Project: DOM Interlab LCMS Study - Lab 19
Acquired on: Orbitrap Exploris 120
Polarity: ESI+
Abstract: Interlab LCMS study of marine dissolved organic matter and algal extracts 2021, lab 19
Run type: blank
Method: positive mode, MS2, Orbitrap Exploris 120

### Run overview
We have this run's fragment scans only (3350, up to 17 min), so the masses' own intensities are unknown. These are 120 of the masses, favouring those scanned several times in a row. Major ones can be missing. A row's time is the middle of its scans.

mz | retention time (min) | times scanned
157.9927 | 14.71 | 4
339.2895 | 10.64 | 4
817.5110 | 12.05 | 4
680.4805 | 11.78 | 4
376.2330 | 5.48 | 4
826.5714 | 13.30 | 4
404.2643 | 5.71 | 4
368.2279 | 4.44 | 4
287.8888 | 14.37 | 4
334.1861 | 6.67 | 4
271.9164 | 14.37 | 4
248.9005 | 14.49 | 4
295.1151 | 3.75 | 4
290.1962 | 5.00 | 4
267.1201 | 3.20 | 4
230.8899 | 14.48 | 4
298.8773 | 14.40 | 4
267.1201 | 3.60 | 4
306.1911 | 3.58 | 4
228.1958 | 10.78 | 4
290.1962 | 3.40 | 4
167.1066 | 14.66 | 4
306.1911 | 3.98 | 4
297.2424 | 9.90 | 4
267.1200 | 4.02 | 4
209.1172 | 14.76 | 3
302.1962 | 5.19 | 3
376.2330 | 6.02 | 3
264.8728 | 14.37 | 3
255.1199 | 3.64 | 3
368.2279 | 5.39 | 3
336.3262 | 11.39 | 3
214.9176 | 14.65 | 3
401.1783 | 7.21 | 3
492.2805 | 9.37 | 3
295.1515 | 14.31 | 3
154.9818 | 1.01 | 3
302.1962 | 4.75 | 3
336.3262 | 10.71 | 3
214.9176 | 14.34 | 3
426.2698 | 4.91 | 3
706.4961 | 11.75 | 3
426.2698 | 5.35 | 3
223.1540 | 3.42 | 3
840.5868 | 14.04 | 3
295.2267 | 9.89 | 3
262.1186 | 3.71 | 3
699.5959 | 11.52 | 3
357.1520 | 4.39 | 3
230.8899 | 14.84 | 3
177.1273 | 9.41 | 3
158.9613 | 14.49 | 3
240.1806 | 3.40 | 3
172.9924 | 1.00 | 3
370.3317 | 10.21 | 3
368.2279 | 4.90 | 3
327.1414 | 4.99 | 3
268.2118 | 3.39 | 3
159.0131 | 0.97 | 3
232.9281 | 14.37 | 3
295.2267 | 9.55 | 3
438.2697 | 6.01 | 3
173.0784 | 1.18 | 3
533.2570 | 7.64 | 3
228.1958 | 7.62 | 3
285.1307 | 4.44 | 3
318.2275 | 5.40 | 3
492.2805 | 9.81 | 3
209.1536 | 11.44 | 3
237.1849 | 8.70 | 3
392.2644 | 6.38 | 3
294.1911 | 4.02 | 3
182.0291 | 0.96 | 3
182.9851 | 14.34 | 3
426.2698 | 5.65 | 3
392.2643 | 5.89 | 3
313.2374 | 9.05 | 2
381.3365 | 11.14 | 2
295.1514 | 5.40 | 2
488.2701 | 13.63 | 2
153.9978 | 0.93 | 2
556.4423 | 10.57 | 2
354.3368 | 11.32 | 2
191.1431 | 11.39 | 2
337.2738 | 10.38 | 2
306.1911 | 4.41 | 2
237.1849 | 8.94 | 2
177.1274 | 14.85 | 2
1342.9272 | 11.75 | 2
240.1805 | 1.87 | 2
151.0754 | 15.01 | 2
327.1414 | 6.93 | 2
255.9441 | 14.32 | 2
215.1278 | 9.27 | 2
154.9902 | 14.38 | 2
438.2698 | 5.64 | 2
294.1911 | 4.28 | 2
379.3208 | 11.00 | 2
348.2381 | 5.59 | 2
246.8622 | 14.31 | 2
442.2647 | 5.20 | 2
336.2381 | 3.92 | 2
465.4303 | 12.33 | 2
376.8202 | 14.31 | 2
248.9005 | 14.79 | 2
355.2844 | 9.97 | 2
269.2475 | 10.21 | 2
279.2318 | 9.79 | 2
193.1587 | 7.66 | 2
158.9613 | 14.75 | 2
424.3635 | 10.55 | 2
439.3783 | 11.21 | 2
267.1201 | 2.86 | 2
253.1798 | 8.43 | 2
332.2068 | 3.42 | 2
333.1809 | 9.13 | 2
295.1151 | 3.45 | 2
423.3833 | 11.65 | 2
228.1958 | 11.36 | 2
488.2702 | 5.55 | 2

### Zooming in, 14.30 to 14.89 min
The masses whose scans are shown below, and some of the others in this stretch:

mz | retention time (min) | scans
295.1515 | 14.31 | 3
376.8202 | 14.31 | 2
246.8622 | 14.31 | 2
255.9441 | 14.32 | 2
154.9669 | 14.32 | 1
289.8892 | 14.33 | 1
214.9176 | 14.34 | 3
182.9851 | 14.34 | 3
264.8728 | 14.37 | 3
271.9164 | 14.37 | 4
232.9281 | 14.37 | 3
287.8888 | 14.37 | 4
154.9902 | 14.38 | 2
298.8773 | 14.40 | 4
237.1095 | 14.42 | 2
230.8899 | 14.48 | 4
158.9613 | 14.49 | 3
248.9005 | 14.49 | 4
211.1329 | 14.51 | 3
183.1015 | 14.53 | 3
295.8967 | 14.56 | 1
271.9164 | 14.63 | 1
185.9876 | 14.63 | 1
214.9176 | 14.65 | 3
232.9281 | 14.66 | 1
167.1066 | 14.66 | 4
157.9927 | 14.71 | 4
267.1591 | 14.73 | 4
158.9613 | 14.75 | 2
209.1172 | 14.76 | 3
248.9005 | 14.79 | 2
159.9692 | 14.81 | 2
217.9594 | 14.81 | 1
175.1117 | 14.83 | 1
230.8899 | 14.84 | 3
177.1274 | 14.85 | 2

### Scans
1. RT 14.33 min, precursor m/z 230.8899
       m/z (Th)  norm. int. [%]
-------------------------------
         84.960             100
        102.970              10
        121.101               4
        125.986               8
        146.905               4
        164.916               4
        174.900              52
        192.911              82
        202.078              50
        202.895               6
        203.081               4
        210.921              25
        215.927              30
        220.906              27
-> Likely inorganic or metal-containing ion.

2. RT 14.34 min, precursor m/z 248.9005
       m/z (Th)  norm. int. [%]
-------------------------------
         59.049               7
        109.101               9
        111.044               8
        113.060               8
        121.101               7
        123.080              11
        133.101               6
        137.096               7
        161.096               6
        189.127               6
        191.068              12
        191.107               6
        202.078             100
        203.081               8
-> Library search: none. No confident formula.

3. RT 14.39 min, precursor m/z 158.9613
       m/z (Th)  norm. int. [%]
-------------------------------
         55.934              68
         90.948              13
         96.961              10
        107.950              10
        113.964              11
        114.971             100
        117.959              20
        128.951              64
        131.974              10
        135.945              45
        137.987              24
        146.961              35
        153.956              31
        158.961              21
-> Likely salt cluster ion.

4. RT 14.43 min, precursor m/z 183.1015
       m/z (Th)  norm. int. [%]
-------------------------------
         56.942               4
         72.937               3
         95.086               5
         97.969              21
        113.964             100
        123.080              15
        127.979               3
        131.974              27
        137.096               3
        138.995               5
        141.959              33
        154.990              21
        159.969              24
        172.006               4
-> Likely inorganic or metal-containing ion. A better scan would help confirm this.

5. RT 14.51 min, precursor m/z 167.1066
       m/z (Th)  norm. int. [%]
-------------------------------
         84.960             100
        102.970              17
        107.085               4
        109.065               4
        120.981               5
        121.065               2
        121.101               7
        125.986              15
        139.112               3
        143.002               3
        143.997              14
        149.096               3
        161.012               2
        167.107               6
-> Best ion formula, uncertain: C10H15O2+. Much of the strong signal is not assigned to this ion.

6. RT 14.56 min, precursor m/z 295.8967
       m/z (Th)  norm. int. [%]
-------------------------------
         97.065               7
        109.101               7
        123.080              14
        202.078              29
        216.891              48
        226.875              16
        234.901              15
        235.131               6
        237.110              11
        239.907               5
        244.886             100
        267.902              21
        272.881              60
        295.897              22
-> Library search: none. No confident formula. Neutral losses: CO to 267.902.

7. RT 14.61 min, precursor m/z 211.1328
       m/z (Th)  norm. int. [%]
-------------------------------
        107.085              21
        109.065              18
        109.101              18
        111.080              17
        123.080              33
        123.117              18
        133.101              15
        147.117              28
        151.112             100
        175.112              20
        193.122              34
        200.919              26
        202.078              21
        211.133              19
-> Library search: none. No confident formula. Neutral losses: H2O to 193.122, 2 H2O to 175.112, C2H4O2 to 151.112, CH2O2 + H2O to 147.117. By mass alone: 151.112 C10H15O+, 147.117 C11H15+, 133.101 C10H13+, 111.080 C7H11O+, 109.101 C8H13+, 109.065 C7H9O+, 107.085 C8H11+.

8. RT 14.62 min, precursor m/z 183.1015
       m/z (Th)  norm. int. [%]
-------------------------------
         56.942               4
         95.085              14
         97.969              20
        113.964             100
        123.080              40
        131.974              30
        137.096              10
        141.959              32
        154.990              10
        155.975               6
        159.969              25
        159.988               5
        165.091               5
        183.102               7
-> Composition C10H15O3+; not identified further. This ion alone may not settle the call. Much of the strong signal is not assigned to this ion.

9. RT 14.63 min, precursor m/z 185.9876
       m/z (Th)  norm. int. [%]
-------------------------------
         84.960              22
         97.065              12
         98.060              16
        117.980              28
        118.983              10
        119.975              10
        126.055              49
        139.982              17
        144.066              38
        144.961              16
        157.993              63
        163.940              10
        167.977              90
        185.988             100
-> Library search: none. No confident formula. Neutral losses: H2O to 167.977, CO to 157.993, CH2O2 to 139.982.

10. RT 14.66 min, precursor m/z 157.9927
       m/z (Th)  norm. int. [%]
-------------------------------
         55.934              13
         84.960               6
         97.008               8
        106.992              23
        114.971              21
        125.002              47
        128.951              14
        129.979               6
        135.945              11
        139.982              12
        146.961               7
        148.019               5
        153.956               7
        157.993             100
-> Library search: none. No confident formula. Neutral losses: H2O to 139.982.

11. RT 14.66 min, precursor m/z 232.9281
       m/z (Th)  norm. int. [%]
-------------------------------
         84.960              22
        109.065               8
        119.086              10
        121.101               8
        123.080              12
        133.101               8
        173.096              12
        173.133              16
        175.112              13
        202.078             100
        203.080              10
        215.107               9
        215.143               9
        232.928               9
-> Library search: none. No confident formula.

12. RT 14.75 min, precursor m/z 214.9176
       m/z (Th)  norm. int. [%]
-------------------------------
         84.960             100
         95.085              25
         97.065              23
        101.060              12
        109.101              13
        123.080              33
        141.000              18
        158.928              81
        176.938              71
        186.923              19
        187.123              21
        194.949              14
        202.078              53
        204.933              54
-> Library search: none. No confident formula. Neutral losses: CO to 186.923.

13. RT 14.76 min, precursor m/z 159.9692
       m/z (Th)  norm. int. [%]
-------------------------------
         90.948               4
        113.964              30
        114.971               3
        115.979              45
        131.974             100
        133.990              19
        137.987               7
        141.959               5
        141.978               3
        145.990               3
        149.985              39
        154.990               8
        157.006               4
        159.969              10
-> Likely inorganic or metal-containing ion.

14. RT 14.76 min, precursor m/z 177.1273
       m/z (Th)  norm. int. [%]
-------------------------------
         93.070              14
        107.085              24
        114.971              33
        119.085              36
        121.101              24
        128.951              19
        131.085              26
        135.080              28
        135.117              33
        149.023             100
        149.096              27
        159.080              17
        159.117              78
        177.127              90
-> Composition C12H17O+; not identified further.
Assigned peaks: 177.127 = C12H17O+ precursor; 159.117 = C12H15+ (H2O lost); 149.096 = C10H13O+ (C2H4 lost); 135.117 = C10H15+ (C2H2O lost); 135.080 = C9H11O+ (C3H6 lost); 131.085 = C10H11+ (C2H6O lost); 119.085 = C9H11+ (C3H6O lost); 107.085 = C8H11+ (C4H6O lost); 93.070 = C7H9+ (C5H8O lost)

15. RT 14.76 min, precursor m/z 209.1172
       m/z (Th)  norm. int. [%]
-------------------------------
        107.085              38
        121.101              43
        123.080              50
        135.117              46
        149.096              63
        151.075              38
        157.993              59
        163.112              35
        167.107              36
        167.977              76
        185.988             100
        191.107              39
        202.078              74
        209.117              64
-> Composition C12H17O3+; not identified further.
Assigned peaks: 209.117 = C12H17O3+ precursor; 191.107 = C12H15O2+ (H2O lost); 167.107 = C10H15O2+ (C2H2O lost); 163.112 = C11H15O+ (CH2O2 lost); 151.075 = C9H11O2+ (C3H6O lost); 149.096 = C10H13O+ (C2H4O2 lost); 135.117 = C10H15+ (C2H2O3 lost); 107.085 = C8H11+

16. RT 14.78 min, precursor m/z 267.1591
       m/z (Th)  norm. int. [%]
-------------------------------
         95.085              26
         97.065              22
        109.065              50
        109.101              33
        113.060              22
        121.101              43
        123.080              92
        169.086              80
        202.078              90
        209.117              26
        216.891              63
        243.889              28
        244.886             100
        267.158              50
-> Ion C15H23O4+, likely [M+H]+ of C15H22O4; structure open.
Assigned peaks: 267.158 = C15H23O4+ precursor; 209.117 = C12H17O3+ (C3H6O lost); 169.086 = C9H13O3+ (C6H10O lost); 113.060 = C6H9O2+; 109.101 = C8H13+; 109.065 = C7H9O+; 97.065 = C6H9O+; 95.085 = C7H11+

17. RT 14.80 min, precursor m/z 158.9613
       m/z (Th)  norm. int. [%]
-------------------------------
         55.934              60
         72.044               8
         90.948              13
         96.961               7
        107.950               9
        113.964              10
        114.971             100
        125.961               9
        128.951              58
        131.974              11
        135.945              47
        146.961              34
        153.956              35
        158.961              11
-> Likely salt cluster ion.

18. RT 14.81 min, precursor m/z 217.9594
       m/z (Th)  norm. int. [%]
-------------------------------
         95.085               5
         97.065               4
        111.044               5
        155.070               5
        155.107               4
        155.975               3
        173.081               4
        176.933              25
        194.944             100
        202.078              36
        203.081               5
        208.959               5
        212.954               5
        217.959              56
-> Reads as salt cluster ion (C4H7NO3NaK2+).

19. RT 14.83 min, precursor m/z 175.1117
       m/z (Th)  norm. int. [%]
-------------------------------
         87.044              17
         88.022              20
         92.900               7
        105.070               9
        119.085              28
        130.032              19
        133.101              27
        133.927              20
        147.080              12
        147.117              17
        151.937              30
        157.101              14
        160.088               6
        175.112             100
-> Composition C12H15O+; not identified further.
Assigned peaks: 175.112 = C12H15O+ precursor; 160.088 = C11H12O+•; 157.101 = C12H13+ (H2O lost); 147.117 = C11H15+ (CO lost); 147.080 = C10H11O+ (C2H4 lost); 133.101 = C10H13+ (C2H2O lost); 119.085 = C9H11+ (C3H4O lost); 105.070 = C8H9+ (C4H6O lost)

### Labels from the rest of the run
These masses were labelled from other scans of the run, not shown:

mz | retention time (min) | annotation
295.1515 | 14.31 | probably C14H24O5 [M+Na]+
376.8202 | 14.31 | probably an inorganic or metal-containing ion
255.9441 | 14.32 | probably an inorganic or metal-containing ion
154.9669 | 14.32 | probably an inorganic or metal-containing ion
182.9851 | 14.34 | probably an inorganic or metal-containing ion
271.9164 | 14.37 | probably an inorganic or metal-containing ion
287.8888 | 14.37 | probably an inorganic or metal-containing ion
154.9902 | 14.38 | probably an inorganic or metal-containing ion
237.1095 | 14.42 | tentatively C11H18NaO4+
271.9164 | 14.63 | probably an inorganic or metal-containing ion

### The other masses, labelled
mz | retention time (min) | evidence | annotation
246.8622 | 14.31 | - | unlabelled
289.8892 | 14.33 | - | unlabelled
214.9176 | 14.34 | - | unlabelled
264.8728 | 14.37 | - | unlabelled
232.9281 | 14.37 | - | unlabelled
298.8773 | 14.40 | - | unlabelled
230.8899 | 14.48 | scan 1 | probably an inorganic or metal-containing ion
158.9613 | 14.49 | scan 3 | probably a salt cluster ion
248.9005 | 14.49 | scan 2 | unlabelled
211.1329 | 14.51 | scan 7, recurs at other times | unlabelled (perhaps background, or a peak's tail)
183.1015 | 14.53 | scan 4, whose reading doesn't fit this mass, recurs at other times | unlabelled (perhaps background, or a peak's tail)
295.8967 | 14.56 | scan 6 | unlabelled
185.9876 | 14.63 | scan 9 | unlabelled
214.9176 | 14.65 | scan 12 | unlabelled
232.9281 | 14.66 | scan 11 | unlabelled
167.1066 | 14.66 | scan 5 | tentatively C10H15O2+ (the spectrum may be mixed)
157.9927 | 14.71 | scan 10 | unlabelled
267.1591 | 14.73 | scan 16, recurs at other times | probably C15H22O4 [M+H]+ (perhaps background, or a peak's tail)
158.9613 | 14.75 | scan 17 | probably a salt cluster ion
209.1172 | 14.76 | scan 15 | C12H17O3+
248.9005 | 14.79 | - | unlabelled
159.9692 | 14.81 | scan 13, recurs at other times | probably an inorganic or metal-containing ion (perhaps background, or a peak's tail)
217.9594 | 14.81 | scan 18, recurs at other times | probably a salt cluster ion (perhaps background, or a peak's tail)
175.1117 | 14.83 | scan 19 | C12H15O+
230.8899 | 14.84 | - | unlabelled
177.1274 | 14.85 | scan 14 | C12H17O+